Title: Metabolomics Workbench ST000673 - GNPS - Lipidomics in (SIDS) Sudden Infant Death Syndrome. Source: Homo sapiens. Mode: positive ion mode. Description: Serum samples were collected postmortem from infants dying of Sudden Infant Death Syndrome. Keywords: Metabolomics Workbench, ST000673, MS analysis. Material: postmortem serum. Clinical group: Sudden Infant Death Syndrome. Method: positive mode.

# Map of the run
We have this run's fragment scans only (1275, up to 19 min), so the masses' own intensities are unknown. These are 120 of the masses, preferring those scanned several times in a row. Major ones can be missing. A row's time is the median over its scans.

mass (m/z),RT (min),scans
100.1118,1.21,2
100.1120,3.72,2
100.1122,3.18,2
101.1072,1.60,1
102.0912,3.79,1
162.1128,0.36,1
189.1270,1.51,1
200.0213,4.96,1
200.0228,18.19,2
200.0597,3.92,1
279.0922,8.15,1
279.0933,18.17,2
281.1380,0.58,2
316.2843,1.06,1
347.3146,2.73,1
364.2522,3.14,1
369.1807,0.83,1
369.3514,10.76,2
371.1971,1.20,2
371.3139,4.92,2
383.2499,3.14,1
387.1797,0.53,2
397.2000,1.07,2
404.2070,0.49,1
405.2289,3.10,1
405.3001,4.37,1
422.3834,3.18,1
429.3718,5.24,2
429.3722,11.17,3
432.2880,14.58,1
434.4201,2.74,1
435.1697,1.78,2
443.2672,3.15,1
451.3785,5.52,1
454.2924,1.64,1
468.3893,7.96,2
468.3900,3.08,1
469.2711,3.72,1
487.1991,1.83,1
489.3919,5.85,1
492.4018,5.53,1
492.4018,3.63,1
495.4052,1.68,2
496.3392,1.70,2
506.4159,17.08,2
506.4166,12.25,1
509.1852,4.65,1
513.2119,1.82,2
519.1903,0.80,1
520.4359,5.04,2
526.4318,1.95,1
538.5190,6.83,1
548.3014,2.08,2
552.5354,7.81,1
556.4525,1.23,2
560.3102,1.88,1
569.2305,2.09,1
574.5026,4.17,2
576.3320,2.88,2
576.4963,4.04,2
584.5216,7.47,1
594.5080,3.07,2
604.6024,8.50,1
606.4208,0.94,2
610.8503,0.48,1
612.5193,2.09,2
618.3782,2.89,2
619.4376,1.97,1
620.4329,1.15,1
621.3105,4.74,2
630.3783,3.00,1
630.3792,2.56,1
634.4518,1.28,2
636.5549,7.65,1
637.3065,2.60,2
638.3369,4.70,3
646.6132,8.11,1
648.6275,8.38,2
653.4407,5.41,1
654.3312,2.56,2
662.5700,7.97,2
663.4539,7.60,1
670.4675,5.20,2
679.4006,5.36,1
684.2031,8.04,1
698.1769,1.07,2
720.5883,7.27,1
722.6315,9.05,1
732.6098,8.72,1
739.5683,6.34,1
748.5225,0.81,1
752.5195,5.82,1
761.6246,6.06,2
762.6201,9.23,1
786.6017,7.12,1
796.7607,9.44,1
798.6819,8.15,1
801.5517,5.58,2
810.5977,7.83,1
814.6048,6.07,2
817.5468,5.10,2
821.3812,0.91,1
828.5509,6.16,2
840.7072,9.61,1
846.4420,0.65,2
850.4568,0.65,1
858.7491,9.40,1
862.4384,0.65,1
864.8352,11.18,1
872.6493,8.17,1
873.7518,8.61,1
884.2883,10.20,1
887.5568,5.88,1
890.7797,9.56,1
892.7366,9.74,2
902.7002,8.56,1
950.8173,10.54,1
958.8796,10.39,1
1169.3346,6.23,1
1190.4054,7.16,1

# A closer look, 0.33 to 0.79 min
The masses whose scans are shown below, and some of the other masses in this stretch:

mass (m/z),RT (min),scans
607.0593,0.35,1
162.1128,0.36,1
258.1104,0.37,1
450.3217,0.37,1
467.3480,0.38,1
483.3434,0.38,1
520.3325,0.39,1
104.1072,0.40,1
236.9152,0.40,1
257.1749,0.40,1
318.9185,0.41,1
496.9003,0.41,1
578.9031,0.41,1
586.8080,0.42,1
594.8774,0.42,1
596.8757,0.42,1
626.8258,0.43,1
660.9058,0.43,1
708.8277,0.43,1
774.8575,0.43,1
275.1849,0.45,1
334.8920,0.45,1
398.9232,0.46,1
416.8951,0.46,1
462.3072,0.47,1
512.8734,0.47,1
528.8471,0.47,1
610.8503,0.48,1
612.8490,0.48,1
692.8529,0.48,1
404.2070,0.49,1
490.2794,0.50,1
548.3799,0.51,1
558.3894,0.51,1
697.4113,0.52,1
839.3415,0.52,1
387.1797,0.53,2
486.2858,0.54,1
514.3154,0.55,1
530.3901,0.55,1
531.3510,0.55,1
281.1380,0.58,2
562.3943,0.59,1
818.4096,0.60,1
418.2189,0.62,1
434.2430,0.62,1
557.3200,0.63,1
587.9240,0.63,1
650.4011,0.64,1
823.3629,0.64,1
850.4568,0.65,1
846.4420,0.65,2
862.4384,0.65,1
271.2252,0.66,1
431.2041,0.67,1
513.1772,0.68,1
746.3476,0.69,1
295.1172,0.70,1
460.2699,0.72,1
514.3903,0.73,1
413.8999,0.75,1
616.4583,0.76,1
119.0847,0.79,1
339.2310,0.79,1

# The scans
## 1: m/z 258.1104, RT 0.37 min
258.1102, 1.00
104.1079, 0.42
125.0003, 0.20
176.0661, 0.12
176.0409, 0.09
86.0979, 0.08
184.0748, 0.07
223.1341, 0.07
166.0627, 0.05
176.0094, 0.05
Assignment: Composition C8H21NO6P+; not identified further.
Peak formulas, by exact mass: 258.1102: C8H21NO6P+ precursor; 166.0627: C5H13NO3P+; 125.0003: C2H6O4P+; 104.1079: C5H14NO+

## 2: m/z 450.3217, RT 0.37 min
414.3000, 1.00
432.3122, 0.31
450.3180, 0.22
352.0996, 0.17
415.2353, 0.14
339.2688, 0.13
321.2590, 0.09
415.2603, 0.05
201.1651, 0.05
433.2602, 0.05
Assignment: [M+H]+ of C26H43NO5; a weak lead is Glycoursodeoxycholic acid, CC(CCC(=O)NCC(=O)O)C1CCC2C3C(O)CC4CC(O)CCC4(C)C3CCC12C or something close to it. Likely class: Steroids and steroid derivatives.
Peak formulas, by exact mass: 450.3180: C26H44NO5+ precursor; 432.3122: C26H42NO4+; 414.3000: C26H40NO3+; 339.2688: C24H35O+; 321.2590: C24H33+; 201.1651: C15H21+

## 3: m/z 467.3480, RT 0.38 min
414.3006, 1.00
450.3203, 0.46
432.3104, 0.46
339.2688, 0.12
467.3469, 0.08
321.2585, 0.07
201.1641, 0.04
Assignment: Elutes with scan 2, and together they fit one molecule, C26H43NO5, as [M+H]+ there and [M+NH4]+ here. Tentative: Glycoursodeoxycholic acid (C26H43NO5, [M+NH4]+), CC(CCC(=O)NCC(=O)O)C1CCC2C3C(O)CC4CC(O)CCC4(C)C3CCC12C, or a close isomer. Belongs to Lipids and lipid-like molecules > Steroids and steroid derivatives.
Peak formulas, by exact mass: 467.3469: C26H47N2O5+ precursor; 450.3203: C26H44NO5+; 432.3104: C26H42NO4+; 414.3006: C26H40NO3+; 339.2688: C24H35O+; 321.2585: C24H33+; 201.1641: C15H21+

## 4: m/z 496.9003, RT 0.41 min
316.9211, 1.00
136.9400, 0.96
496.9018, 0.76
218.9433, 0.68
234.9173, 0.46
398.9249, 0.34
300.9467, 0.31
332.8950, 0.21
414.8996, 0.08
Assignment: Likely inorganic or metal-containing ion.

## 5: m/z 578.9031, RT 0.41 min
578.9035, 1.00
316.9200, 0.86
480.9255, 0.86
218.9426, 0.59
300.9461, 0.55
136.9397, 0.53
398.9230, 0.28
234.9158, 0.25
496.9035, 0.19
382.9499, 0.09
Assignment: Likely inorganic or metal-containing ion.

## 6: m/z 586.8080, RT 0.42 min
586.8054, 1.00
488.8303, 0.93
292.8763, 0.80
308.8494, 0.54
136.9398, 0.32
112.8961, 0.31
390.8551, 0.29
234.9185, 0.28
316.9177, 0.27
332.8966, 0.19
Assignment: Likely inorganic or metal-containing ion.

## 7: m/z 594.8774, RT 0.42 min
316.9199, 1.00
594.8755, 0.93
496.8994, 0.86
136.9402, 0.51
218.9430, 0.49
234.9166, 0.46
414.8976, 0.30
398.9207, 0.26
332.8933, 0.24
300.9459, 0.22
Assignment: Likely inorganic or metal-containing ion.

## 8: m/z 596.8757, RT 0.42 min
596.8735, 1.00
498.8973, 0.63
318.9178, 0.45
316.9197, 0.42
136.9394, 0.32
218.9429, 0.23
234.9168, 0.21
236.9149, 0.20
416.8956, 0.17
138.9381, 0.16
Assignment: Likely inorganic or metal-containing ion.

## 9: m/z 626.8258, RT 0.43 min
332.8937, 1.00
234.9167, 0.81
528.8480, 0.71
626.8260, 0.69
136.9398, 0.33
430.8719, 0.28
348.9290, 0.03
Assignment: Likely inorganic or metal-containing ion.

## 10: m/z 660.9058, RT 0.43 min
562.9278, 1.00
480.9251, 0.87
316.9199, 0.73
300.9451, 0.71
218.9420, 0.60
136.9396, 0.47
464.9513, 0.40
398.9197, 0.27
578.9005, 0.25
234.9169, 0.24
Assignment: Likely inorganic or metal-containing ion.

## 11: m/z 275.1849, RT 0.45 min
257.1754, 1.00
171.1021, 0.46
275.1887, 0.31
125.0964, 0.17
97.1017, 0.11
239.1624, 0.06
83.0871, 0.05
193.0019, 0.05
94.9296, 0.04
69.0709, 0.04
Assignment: Likely formula C14H26O5 ([M+H]+, ion C14H27O5+). Likely class: Hydroxy acids and derivatives.
Ranked candidates for C14H26O5 [M+H]+: neopentyl glycol azelate, CC(C)(CO)COC(=O)CCCCCCCC(=O)O, p=0.45; 9-(5-hydroxypentoxy)-9-oxononanoic acid, O=C(O)CCCCCCCC(=O)OCCCCCO, p=0.12; not listed, p=0.43
Peak formulas, by exact mass: 275.1887: C14H27O5+ precursor; 257.1754: C14H25O4+; 171.1021: C9H15O3+; 125.0964: C8H13O+; 97.1017: C7H13+; 69.0709: C5H9+

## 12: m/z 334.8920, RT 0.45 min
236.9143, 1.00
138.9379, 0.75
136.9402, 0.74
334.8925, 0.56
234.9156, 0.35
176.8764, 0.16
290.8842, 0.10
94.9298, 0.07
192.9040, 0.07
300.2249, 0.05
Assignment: Likely inorganic or metal-containing ion.

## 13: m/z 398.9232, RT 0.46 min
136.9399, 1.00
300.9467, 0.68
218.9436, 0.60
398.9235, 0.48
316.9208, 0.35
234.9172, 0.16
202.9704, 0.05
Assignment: Likely inorganic or metal-containing ion.

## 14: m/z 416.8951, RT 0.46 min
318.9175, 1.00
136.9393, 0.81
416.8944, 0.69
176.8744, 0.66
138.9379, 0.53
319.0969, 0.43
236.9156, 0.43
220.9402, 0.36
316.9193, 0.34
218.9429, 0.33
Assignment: Likely inorganic or metal-containing ion.

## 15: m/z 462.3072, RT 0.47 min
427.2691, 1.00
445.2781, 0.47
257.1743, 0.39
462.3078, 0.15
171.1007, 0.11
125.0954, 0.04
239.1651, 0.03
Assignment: Likely formula C23H40O8 ([M+NH4]+, ion C23H44NO8+).
Ranked candidates for C23H40O8 [M+NH4]+: CC(C)(COC(=O)CCCCCCCC(=O)O)COC(=O)CCCCCCCC(=O)O (in silico), p=0.07; O=C(O)CCCCCCCC(=O)OCCCCCOC(=O)CCCCCCCC(=O)O (in silico), p=0.07; not listed, p=0.86
Peak formulas, by exact mass: 462.3078: C23H44NO8+ precursor; 445.2781: C23H41O8+; 427.2691: C23H39O7+; 257.1743: C14H25O4+; 171.1007: C9H15O3+

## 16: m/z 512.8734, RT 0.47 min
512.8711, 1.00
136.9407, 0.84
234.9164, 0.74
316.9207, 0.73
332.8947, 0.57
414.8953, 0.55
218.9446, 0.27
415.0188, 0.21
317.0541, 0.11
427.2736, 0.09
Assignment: Likely inorganic or metal-containing ion.

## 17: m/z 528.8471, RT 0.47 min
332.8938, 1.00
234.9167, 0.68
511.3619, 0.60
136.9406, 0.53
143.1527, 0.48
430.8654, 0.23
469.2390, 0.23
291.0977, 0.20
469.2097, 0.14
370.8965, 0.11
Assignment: Likely inorganic or metal-containing ion. This scan alone may not settle the call.

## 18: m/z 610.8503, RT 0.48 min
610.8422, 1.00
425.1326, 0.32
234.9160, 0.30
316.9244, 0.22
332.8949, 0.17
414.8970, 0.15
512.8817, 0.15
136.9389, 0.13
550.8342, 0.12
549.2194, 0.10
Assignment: Likely inorganic or metal-containing ion. This scan alone may not settle the call.

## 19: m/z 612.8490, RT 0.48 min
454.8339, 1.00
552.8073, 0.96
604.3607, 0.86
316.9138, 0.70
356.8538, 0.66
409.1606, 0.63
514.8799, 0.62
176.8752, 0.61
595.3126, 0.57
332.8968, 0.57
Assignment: Likely inorganic or metal-containing ion. This scan alone may not settle the call.

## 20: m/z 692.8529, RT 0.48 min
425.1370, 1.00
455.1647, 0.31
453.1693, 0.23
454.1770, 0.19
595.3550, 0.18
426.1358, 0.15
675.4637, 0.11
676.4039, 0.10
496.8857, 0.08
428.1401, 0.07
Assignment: Likely inorganic or metal-containing ion. This scan alone may not settle the call.

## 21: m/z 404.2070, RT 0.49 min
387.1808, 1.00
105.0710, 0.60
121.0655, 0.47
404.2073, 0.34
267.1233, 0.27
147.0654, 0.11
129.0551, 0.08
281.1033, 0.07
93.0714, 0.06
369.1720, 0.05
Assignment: Likely formula C22H26O6 ([M+NH4]+, ion C22H30NO6+).
Ranked candidates for C22H26O6 [M+NH4]+: Cc1ccc(C2OC3COC(c4ccc(C)cc4)OC3C(C(O)CO)O2)cc1, p=0.47; Cc1cccc(C2OC3COC(c4cccc(C)c4)OC3C(C(O)CO)O2)c1, p=0.06; Cc1ccccc1C1OC2COC(c3ccccc3C)OC2C(C(O)CO)O1, p=0.05; Cc1ccc(C2OCC(C3OC(c4ccc(C)cc4)OC3C(O)CO)O2)cc1, p=0.04; not listed, p=0.38
Peak formulas, by exact mass: 404.2073: C22H30NO6+ precursor; 387.1808: C22H27O6+; 369.1720: C22H25O5+; 281.1033: C14H17O6+; 267.1233: C14H19O5+; 147.0654: C6H11O4+; 129.0551: C6H9O3+; 121.0655: C8H9O+

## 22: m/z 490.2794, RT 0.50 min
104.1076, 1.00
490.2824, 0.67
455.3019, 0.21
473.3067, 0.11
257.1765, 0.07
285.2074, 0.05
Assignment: By mass alone: 104.1076 C5H14NO+. Possible markers: 104.1076 (choline). Formula candidates: C27H40NO7+, score 0.18. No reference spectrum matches.

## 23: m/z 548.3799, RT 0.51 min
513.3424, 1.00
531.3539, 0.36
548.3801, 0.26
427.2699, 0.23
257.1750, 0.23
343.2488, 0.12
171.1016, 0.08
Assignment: Likely formula C28H50O9 ([M+NH4]+, ion C28H54NO9+).
Peak formulas, by exact mass: 548.3801: C28H54NO9+ precursor; 531.3539: C28H51O9+; 513.3424: C28H49O8+; 343.2488: C19H35O5+; 257.1750: C14H25O4+; 171.1016: C9H15O3+

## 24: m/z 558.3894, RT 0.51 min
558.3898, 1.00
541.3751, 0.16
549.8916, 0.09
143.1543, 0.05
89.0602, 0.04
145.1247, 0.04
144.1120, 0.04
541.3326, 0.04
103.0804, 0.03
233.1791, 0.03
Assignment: By mass alone: 143.1543 C8H19N2+, 89.0602 C4H9O2+. Possible markers: 89.0602 (polyethylene glycol unit). No confident formula. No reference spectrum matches.

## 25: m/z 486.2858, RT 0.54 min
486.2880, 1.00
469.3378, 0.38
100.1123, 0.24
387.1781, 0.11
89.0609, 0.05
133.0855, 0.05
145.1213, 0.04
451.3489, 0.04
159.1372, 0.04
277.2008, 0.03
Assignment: By mass alone: 100.1123 C6H14N+. No confident formula. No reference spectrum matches.

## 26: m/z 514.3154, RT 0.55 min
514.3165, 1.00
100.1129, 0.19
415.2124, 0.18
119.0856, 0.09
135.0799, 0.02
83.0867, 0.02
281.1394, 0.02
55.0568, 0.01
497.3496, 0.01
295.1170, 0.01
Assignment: Formula candidates: C30H44NO6+, score 0.54. Assuming C30H44NO6+: fragment formulas: 415.2124 C24H31O6+, 281.1394 C15H21O5+, 135.0799 C9H11O+, 119.0856 C9H11+, 100.1129 C6H14N+. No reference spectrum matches.

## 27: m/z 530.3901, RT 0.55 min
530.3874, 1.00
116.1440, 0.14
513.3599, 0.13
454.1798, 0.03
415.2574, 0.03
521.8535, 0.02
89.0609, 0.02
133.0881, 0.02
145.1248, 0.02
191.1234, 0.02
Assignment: By mass alone: 116.1440 C7H18N+. No confident formula. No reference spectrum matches.

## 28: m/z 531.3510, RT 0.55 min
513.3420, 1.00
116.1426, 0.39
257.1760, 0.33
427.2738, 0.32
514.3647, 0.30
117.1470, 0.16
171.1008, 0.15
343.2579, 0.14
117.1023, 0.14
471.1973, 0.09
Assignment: Elutes with scan 23, and the two masses fit one molecule, C28H50O9, as [M+NH4]+ there and [M+H]+ here. The ion is then C28H51O9+.
Peak formulas, by exact mass: 513.3420: C28H49O8+; 257.1760: C14H25O4+; 171.1008: C9H15O3+

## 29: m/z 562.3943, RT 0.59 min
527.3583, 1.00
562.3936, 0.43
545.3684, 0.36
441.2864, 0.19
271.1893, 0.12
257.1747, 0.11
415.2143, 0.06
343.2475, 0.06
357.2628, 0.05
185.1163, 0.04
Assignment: Precursor loses NH3 to 545.3684, H2O + NH3 to 527.3583. No confident formula. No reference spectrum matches.

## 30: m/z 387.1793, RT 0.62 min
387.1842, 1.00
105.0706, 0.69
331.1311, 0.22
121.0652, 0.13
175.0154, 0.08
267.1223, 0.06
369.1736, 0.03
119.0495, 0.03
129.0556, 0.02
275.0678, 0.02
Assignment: Appears at about the same time as scan 21, and together they fit one molecule, C22H26O6, as [M+NH4]+ there and [M+H]+ here. Without that clue: By mass alone: 121.0652 C8H9O+, 105.0706 C8H9+. No confident formula. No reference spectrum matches.

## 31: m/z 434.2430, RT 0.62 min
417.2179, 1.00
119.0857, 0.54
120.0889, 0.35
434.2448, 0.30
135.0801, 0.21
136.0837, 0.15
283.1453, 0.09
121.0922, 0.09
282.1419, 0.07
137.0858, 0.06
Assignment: Precursor loses NH3 to 417.2179. Formula candidates: C26H32N3O3+, score 0.88. Top candidate: [M+H]+ of C26H31N3O3. Assuming C26H32N3O3+: fragments: 417.2179 C26H29N2O3+, 283.1453 C17H19N2O2+, 135.0801 C9H11O+, 119.0857 C9H11+. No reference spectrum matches.

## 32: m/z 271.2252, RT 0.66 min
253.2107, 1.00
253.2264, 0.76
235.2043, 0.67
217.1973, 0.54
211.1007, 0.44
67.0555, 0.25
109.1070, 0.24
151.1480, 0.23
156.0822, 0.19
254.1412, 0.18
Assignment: Precursor loses 2 H2O to 235.2043. By mass alone: 151.1480 C11H19+. No confident formula. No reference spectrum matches.

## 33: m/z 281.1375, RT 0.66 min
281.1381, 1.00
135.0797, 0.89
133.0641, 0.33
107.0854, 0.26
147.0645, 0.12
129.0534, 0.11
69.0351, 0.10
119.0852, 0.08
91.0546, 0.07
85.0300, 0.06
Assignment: Composition C15H21O5+; not identified further.
Peak formulas, by exact mass: 281.1381: C15H21O5+ precursor; 147.0645: C6H11O4+; 135.0797: C9H11O+; 133.0641: C9H9O+; 119.0852: C9H11+; 107.0854: C8H11+; 91.0546: C7H7+

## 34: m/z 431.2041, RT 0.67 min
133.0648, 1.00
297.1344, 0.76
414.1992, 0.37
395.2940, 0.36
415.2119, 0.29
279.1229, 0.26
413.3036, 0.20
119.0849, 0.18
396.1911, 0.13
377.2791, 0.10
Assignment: Tentative composition C24H31O7+. This scan alone may not settle the call.
Peak formulas, by exact mass: 396.1911: C24H28O5+•; 297.1344: C15H21O6+; 279.1229: C15H19O5+; 133.0648: C9H9O+; 119.0849: C9H11+

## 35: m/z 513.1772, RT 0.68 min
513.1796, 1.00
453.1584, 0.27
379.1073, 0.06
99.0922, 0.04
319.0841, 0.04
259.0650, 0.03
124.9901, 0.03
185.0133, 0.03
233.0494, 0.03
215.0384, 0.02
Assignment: Precursor loses C2H4O2 to 453.1584. By mass alone: 99.0922 C5H11N2+. No confident formula. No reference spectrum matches.

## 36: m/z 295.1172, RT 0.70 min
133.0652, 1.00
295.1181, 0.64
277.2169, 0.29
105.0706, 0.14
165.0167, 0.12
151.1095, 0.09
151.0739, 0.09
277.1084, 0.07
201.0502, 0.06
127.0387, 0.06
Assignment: Tentative composition C15H19O6+. This spectrum alone may not be enough to confirm it.
Ranked candidates for C15H18O6 [M+H]+: COc1cc(O)c2c(c1)C1CC(O)C(O)CC1(C)OC2=O, p=0.16; not listed, p=0.84
Peak formulas, by exact mass: 295.1181: C15H19O6+ precursor; 277.1084: C15H17O5+; 133.0652: C9H9O+; 127.0387: C6H7O3+; 105.0706: C8H9+

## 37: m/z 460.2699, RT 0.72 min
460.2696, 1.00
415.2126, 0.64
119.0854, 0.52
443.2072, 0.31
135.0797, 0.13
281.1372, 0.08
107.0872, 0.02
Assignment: Tentative composition C26H38NO6+.
Peak formulas, by exact mass: 460.2696: C26H38NO6+ precursor; 415.2126: C24H31O6+; 281.1372: C15H21O5+; 135.0797: C9H11O+; 119.0854: C9H11+

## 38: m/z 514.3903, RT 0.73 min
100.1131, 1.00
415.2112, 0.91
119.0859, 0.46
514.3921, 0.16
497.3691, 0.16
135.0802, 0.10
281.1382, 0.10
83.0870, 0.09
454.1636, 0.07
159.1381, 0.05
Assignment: By mass alone: 119.0859 C9H11+, 100.1131 C6H14N+. No confident formula. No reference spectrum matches.

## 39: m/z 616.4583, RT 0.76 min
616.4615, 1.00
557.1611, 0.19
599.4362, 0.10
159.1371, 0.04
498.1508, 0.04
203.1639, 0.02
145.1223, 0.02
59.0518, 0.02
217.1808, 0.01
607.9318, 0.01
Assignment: No confident formula. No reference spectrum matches.

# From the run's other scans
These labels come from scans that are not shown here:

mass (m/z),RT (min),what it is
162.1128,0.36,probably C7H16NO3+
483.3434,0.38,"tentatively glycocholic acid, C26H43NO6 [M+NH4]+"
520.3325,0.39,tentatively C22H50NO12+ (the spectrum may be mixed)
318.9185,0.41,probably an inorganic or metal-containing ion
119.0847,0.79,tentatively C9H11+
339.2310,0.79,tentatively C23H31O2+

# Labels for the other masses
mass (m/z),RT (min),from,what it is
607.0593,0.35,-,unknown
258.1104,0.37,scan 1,C8H21NO6P+
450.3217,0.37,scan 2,"tentatively Glycoursodeoxycholic acid or an isomer, C26H43NO5 [M+H]+"
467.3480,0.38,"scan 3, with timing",probably [M+NH4]+ of the molecule that gives 450.3217 (tentatively Glycoursodeoxycholic acid or an isomer)
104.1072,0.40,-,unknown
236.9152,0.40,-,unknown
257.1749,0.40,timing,probably [M+H-H2O]+ of the molecule that gives 275.1849 (C14H26O5)
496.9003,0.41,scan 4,probably an inorganic or metal-containing ion
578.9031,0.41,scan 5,probably an inorganic or metal-containing ion
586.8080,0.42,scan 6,probably an inorganic or metal-containing ion
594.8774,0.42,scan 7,probably an inorganic or metal-containing ion
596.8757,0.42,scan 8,probably an inorganic or metal-containing ion
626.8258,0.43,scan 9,probably an inorganic or metal-containing ion
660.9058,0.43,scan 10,probably an inorganic or metal-containing ion
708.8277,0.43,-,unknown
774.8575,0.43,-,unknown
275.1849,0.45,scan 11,probably C14H26O5 [M+H]+
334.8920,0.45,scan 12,probably an inorganic or metal-containing ion
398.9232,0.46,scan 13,probably an inorganic or metal-containing ion
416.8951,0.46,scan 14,probably an inorganic or metal-containing ion
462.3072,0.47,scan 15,probably C23H40O8 [M+NH4]+
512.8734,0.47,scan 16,probably an inorganic or metal-containing ion
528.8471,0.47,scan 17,probably an inorganic or metal-containing ion
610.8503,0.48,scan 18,probably an inorganic or metal-containing ion
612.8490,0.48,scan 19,probably an inorganic or metal-containing ion
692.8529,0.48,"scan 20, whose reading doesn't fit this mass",unknown
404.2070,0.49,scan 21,probably C22H26O6 [M+NH4]+
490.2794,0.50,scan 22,unknown
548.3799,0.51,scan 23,probably C28H50O9 [M+NH4]+
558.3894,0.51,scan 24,unknown
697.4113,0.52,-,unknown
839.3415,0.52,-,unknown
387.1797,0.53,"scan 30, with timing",probably [M+H]+ of the molecule that gives 404.2070 (C22H26O6)
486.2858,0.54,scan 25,unknown
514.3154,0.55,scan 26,unknown
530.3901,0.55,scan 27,unknown
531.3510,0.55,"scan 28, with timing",probably [M+H]+ of the molecule that gives 548.3799 (C28H50O9)
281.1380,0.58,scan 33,C15H21O5+
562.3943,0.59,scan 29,unknown
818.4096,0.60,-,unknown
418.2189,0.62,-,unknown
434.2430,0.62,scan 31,unknown
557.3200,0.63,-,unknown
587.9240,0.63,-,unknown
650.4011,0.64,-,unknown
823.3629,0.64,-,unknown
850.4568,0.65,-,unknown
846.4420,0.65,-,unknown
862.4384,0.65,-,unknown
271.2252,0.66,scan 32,unknown
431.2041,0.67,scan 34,tentatively C24H31O7+
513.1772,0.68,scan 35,unknown
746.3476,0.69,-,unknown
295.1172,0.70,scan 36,tentatively C15H19O6+
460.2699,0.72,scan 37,tentatively C26H38NO6+
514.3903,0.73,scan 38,unknown
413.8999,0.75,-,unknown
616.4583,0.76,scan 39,unknown

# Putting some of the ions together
- At 0.37 min, 2 masses probably come from one molecule, tentatively Glycoursodeoxycholic acid or an isomer (C26H43NO5): 450.3217 [M+H]+ and 467.3480 [M+NH4]+.
- At 0.45 min, 2 masses probably come from one molecule, C14H26O5: 275.1849 [M+H]+ and 257.1749 [M+H-H2O]+.
- At 0.49 min, 2 masses probably come from one molecule, C22H26O6: 404.2070 [M+NH4]+ and 387.1797 [M+H]+.
- At 0.51 min, 2 masses probably come from one molecule, C28H50O9: 548.3799 [M+NH4]+ and 531.3510 [M+H]+.